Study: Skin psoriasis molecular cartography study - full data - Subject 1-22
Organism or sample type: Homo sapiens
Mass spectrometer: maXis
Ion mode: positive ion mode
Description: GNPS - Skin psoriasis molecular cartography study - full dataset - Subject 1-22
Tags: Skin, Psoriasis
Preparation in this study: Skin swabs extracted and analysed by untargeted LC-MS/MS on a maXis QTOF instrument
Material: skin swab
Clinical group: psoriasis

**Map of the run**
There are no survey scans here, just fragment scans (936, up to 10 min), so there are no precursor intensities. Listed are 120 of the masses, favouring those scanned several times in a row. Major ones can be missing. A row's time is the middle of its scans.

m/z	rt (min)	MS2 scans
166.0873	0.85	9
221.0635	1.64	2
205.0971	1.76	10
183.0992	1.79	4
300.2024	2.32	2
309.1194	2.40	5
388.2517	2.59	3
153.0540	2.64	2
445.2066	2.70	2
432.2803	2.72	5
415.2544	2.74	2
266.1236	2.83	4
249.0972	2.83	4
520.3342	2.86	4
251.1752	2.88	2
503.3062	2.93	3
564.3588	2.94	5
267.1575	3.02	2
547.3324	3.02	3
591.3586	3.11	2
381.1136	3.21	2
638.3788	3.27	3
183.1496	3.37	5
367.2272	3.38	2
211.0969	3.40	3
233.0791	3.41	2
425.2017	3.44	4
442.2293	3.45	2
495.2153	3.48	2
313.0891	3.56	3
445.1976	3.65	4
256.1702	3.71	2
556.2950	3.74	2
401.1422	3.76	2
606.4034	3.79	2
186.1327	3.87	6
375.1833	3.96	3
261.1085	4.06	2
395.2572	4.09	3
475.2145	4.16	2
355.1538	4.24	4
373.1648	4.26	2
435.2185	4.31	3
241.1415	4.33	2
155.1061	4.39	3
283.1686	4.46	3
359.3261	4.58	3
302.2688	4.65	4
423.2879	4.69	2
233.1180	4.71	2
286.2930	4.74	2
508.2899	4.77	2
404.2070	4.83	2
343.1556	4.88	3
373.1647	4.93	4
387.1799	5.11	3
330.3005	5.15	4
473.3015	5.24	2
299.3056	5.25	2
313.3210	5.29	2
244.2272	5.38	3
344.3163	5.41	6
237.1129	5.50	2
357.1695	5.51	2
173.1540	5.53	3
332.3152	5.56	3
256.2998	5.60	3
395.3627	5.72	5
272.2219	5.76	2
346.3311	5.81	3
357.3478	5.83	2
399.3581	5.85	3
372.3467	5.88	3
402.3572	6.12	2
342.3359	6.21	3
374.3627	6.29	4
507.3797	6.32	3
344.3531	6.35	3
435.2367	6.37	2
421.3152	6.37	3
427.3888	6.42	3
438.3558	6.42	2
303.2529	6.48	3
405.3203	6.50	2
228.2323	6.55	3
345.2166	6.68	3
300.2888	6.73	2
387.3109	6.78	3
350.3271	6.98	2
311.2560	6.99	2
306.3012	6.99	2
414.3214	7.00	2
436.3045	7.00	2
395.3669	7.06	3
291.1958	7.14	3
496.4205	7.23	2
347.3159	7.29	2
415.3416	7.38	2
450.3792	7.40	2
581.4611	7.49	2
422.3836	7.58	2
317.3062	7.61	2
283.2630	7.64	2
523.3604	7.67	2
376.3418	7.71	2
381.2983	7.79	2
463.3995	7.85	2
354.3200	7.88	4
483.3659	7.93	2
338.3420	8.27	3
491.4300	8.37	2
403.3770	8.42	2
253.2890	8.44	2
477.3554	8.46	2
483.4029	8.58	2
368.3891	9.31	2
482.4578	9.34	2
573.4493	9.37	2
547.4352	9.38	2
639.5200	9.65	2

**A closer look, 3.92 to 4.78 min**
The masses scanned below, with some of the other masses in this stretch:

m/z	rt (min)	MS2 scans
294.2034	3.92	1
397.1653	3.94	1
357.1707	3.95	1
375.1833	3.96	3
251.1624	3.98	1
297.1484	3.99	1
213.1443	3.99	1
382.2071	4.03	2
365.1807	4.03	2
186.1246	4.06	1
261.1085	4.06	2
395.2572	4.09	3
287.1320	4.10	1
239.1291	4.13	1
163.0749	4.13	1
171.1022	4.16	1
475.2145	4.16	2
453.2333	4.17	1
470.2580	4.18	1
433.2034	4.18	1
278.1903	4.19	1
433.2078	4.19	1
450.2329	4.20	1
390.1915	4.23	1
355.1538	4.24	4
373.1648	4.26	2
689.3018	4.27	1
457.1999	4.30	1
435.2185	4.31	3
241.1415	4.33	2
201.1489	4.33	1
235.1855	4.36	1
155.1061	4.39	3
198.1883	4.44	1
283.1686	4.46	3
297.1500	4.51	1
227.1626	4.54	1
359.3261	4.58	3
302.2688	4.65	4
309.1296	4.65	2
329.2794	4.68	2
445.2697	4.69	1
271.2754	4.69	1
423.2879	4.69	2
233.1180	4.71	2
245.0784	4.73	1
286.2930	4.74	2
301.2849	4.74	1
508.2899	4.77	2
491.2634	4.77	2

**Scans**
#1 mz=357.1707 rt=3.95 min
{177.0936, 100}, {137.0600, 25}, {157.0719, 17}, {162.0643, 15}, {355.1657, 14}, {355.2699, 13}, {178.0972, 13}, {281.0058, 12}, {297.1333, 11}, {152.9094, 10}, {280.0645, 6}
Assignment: Composition C21H25O5+; not identified further. This scan alone may not settle the call. Much of the strong signal is not assigned to this ion.

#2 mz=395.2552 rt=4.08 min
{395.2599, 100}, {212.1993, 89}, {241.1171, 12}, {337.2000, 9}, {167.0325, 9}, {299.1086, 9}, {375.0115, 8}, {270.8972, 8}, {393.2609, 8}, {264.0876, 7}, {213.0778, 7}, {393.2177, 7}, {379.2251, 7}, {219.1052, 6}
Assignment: Best ion formula, uncertain: C18H39N2O5S+. This scan alone may not settle the call.

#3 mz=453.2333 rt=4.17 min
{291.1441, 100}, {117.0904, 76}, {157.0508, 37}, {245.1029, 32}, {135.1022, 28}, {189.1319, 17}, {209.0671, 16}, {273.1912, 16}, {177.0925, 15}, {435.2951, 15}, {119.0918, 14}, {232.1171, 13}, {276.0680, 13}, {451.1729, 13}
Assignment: Formula candidates: C21H33N4O7+ 0.52. If C21H33N4O7+: assigned product ions: 273.1912 C12H25N4O3+, 177.0925 C11H13O2+, 135.1022 C6H15O3+, 117.0904 C6H13O2+. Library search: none.

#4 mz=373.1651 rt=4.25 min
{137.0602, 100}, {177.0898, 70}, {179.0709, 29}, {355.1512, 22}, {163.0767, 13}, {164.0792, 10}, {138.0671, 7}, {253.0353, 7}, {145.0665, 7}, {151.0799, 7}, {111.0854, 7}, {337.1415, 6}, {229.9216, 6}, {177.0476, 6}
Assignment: Tentatively Tetrahydrocurcumin, COc1cc(CCC(=O)CC(=O)CCc2ccc(O)c(OC)c2)ccc1O or a related isomer (C21H24O6, [M+H]+). Another ion of the same compound would help confirm this.
Peak assignments: 337.1415: C21H21O4+ | 179.0709: C10H11O3+ | 163.0767: C10H11O2+ | 137.0602: C8H9O2+

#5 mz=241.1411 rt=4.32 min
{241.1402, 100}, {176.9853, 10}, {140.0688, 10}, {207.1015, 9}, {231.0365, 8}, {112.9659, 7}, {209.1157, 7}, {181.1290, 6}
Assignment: Composition C11H22NaO4+; not identified further. Another ion of the same compound would help confirm this.

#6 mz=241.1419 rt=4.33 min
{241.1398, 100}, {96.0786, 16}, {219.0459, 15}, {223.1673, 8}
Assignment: Composition C11H22NaO4+; not identified further. Another ion of the same compound would help confirm this.

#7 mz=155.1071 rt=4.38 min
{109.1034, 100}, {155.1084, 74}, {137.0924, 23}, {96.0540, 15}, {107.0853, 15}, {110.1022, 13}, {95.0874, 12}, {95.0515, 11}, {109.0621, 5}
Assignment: Composition C9H15O2+; not identified further. This scan alone may not settle the call.

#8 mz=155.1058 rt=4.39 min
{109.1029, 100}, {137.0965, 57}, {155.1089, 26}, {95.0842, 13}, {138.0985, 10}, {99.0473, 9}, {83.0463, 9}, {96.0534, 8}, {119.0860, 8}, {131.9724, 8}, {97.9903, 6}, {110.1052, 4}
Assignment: Best ion formula, uncertain: C9H15O2+. This scan alone may not settle the call.

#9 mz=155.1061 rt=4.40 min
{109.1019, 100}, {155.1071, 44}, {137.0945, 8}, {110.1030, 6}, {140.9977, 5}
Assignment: C9H15O2+; most likely C9H14O2 as [M+H]+. No structure assigned.
Peak assignments: 155.1071: precursor | 109.1019: C8H13+

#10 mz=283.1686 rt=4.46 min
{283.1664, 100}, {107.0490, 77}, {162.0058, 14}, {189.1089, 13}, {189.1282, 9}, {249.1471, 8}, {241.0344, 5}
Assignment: Formula candidates: C19H23O2+ 0.67. If right, neutral C19H22O2, [M+H]+. If C19H23O2+: fragments: 189.1282 C13H17O+, 107.0490 C7H7O+. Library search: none.

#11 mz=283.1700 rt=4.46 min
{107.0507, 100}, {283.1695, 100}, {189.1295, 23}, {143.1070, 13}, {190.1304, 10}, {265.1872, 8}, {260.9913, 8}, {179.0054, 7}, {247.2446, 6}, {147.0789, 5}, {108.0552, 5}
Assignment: Composition C19H23O2+; not identified further. This scan alone may not settle the call. Much of the strong signal is not assigned to this ion.

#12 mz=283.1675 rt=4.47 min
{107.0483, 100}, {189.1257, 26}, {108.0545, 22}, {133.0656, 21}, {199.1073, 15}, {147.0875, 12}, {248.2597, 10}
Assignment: C19H23O2+; most likely C19H22O2 as [M+H]+. No structure assigned. This scan alone may not settle the call.
Peak assignments: 133.0656: C9H9O+ | 107.0483: C7H7O+

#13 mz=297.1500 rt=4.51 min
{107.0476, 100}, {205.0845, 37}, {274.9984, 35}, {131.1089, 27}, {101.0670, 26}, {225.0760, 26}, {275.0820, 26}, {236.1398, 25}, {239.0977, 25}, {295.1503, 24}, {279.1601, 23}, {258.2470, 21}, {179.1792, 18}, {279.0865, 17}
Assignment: Composition C19H21O3+; not identified further. This scan alone may not settle the call. Much of the strong signal is not assigned to this ion.

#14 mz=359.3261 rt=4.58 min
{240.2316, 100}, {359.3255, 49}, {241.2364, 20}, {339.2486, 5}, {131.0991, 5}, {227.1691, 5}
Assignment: Best ion formula, uncertain: C20H43N2O3+. This scan alone may not settle the call.
Peak assignments: 359.3255: precursor | 240.2316: C15H30NO+

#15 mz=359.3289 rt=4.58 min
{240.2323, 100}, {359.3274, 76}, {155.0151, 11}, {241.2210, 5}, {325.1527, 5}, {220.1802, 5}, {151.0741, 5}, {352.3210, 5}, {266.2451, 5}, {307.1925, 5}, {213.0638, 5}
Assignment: Tentatively CCCCCCCCCCCC(=O)NCCC[N+](C)(C)CC(O)CO or a related isomer (C20H43N2O3, [M]+). This scan alone may not settle the call.
Peak assignments: 359.3274: precursor | 240.2323: C15H30NO+

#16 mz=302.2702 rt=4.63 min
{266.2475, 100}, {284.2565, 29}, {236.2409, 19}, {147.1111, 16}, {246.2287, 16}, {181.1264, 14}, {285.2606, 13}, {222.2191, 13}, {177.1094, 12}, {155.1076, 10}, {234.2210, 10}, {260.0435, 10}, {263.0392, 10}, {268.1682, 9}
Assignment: Best ion formula, uncertain: C17H36NO3+.

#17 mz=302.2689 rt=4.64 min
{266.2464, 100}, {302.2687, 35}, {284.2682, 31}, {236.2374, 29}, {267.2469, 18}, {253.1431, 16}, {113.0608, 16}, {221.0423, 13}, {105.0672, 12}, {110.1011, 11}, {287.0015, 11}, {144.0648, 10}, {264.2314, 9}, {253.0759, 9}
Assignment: Best ion formula, uncertain: C17H36NO3+.
Peak assignments: 302.2687: precursor | 266.2464: C17H32NO+ | 236.2374: C16H30N+ | 113.0608: C6H9O2+

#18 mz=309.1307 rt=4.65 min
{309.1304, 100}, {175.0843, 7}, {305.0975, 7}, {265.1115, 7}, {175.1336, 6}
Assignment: Best ion formula, uncertain: C14H22NaO6+. Another ion of the same compound would help confirm this.

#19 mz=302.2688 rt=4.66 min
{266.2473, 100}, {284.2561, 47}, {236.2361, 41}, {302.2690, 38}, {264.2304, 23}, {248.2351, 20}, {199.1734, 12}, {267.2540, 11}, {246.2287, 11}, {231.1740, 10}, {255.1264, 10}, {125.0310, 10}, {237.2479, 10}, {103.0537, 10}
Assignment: Best ion formula, uncertain: C17H36NO3+. This scan alone may not settle the call.

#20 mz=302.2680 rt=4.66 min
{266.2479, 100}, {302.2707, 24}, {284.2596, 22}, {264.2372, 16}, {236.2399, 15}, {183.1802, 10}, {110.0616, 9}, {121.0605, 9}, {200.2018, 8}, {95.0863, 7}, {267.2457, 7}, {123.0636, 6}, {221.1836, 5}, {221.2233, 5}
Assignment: Composition C17H36NO3+; not identified further. This scan alone may not settle the call.
Peak assignments: 302.2707: precursor | 284.2596: C17H34NO2+ | 266.2479: C17H32NO+ | 200.2018: C12H26NO+ | 95.0863: C7H11+
Possible structures for C17H35NO3 [M+H]+ (probability): 2-(1-hydroxytridecyl)pyrrolidine-3,4-diol, CCCCCCCCCCCCC(O)C1NCC(O)C1O 8% | 2-dodecyl-5-(hydroxymethyl)pyrrolidine-3,4-diol, CCCCCCCCCCCCC1NC(CO)C(O)C1O 5% | none of these 87%

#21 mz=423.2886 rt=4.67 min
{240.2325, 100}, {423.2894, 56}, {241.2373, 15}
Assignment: [M+H]+ of C20H42N2O5S; probably CCCCCCCCCCCC(=O)NCCC[N+](C)(C)CC(O)CS(=O)(=O)[O-] or a near isomer.
Peak assignments: 423.2894: precursor | 240.2325: C15H30NO+

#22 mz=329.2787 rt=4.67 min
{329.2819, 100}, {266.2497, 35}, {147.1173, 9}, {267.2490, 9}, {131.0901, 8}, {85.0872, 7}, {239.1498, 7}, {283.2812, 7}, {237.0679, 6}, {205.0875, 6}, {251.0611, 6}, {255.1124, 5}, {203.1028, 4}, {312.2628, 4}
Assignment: Composition C18H37N2O3+; not identified further. This scan alone may not settle the call.

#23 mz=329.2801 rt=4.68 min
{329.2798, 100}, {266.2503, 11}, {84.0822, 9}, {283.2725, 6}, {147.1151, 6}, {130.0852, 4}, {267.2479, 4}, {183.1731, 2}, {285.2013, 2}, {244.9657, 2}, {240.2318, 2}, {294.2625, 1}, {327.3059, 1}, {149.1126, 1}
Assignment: Composition C18H37N2O3+; not identified further. This scan alone may not settle the call.

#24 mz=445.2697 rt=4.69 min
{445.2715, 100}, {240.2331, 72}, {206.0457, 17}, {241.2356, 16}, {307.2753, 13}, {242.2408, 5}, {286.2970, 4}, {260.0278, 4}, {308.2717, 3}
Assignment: Elutes with scan 21, and the two masses fit one molecule, C20H42N2O5S, as [M+H]+ there and [M+Na]+ here. [M+Na]+ of C20H42N2O5S; probably CCCCCCCCCCCC(=O)NCCC[N+](C)(C)CC(O)CS(=O)(=O)[O-] or a near isomer. Class: Fatty Acyls. Another ion of the same compound would help confirm this.
Peak assignments: 445.2715: precursor | 307.2753: C19H35N2O+ | 240.2331: C15H30NO+

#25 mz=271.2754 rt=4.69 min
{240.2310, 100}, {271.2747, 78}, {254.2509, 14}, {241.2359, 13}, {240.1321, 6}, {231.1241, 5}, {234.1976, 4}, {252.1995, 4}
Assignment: Tentatively putrescine-C12:0, CCCCCCCCCCCC(=O)NCCCCN or a related isomer (C16H34N2O, [M+H]+). This scan alone may not settle the call.
Peak assignments: 271.2747: precursor | 240.2310: C15H30NO+

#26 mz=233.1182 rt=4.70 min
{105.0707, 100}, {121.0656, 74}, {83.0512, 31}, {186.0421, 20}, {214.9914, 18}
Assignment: Best ion formula, uncertain: C14H17O3+.
Peak assignments: 121.0656: C8H9O+ | 105.0707: C8H9+

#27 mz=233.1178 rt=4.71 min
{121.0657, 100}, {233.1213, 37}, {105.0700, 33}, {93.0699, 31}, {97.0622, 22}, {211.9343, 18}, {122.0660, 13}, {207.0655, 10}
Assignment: Best ion formula, uncertain: C14H17O3+.
Peak assignments: 121.0657: C8H9O+ | 105.0700: C8H9+ | 93.0699: C7H9+
Possible structures for C14H16O3 [M+H]+ (probability): 7-butoxy-4-methylchromen-2-one, CCCCOc1ccc2c(C)cc(=O)oc2c1 12% | none of these 88%

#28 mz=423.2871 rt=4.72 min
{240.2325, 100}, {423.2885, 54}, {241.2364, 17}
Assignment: [M+H]+ of C20H42N2O5S; probably CCCCCCCCCCCC(=O)NCCC[N+](C)(C)CC(O)CS(=O)(=O)[O-] or a near isomer.
Peak assignments: 423.2885: precursor | 240.2325: C15H30NO+

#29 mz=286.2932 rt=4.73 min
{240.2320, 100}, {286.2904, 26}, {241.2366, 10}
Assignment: C17H37N2O+; most likely C17H36N2O as [M+H]+. No structure assigned. The selected precursor is its M+1 isotope peak.

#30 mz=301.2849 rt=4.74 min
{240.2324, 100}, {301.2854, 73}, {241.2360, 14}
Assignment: [M+H]+ of C17H36N2O2; probably lauramidopropyl dimethylamine oxide, CCCCCCCCCCCC(=O)NCCC[N+](C)(C)[O-] or a near isomer.
Peak assignments: 301.2854: precursor | 240.2324: C15H30NO+

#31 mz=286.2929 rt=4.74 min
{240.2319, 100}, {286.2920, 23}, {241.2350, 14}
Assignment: C17H37N2O+; most likely C17H36N2O as [M+H]+. No structure assigned. The selected precursor is its M+1 isotope peak.

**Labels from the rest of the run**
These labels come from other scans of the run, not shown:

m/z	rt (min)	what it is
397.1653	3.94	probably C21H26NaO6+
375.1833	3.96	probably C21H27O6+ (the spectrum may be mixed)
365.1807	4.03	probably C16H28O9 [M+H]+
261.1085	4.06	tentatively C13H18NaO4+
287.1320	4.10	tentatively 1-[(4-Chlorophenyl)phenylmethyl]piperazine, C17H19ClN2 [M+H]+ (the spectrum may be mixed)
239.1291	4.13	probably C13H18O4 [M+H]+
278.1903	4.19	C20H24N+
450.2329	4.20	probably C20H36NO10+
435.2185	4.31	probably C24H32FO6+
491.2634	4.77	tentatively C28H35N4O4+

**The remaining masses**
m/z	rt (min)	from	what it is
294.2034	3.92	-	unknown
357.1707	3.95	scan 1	probably C21H25O5+ (the spectrum may be mixed)
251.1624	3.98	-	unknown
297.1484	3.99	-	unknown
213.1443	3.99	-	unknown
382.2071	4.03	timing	probably [M+NH4]+ of the molecule that gives 365.1807 (C16H28O9)
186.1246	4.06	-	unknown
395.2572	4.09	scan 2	tentatively C18H39N2O5S+
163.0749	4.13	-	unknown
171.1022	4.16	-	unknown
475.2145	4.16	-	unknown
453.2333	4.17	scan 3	unknown
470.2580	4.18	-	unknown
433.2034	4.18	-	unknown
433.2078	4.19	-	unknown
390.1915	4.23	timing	probably [M+NH4]+ of the molecule that gives 373.1648 (tentatively Tetrahydrocurcumin or an isomer)
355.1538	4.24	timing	probably [M+H-H2O]+ of the molecule that gives 373.1648 (tentatively Tetrahydrocurcumin or an isomer)
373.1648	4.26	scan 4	tentatively Tetrahydrocurcumin or an isomer, C21H24O6 [M+H]+
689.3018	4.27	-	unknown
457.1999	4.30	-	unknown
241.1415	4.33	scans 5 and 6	probably C11H22NaO4+
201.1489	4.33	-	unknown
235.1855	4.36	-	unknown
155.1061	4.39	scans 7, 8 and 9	probably C9H14O2 [M+H]+
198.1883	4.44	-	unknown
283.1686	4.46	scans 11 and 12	probably C19H22O2 [M+H]+
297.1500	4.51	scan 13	probably C19H21O3+ (the spectrum may be mixed)
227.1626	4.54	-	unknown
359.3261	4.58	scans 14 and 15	tentatively CCCCCCCCCCCC(=O)NCCC[N+](C)(C)CC(O)CO or an isomer, C20H43N2O3 [M]+, usually a lab contaminant
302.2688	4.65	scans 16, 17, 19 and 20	tentatively C17H36NO3+
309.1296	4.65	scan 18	tentatively C14H22NaO6+
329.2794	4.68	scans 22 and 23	probably C18H37N2O3+
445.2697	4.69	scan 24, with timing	probably [M+Na]+ of the molecule that gives 423.2879 (C20H42N2O5S), usually a lab contaminant
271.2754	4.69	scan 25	tentatively putrescine-C12:0 or an isomer, C16H34N2O [M+H]+
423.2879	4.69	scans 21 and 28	likely CCCCCCCCCCCC(=O)NCCC[N+](C)(C)CC(O)CS(=O)(=O)[O-] or an isomer, C20H42N2O5S [M+H]+, usually a lab contaminant
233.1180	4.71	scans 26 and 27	tentatively C14H17O3+
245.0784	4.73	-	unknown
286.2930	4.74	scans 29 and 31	perhaps an isotope peak of C17H37N2O+
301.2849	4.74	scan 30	likely lauramidopropyl dimethylamine oxide or an isomer, C17H36N2O2 [M+H]+, usually a lab contaminant
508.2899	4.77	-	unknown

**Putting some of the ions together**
- At 4.03 min, 2 masses probably come from one molecule, C16H28O9: 365.1807 [M+H]+ and 382.2071 [M+NH4]+.
- At 4.26 min, 3 masses probably come from one molecule, tentatively Tetrahydrocurcumin or an isomer (C21H24O6): 373.1648 [M+H]+, 390.1915 [M+NH4]+ and 355.1538 [M+H-H2O]+.
- At 4.69 min, 2 masses probably come from one molecule, likely CCCCCCCCCCCC(=O)NCCC[N+](C)(C)CC(O)CS(=O)(=O)[O-] or an isomer (C20H42N2O5S), usually a lab contaminant: 423.2879 [M+H]+ and 445.2697 [M+Na]+.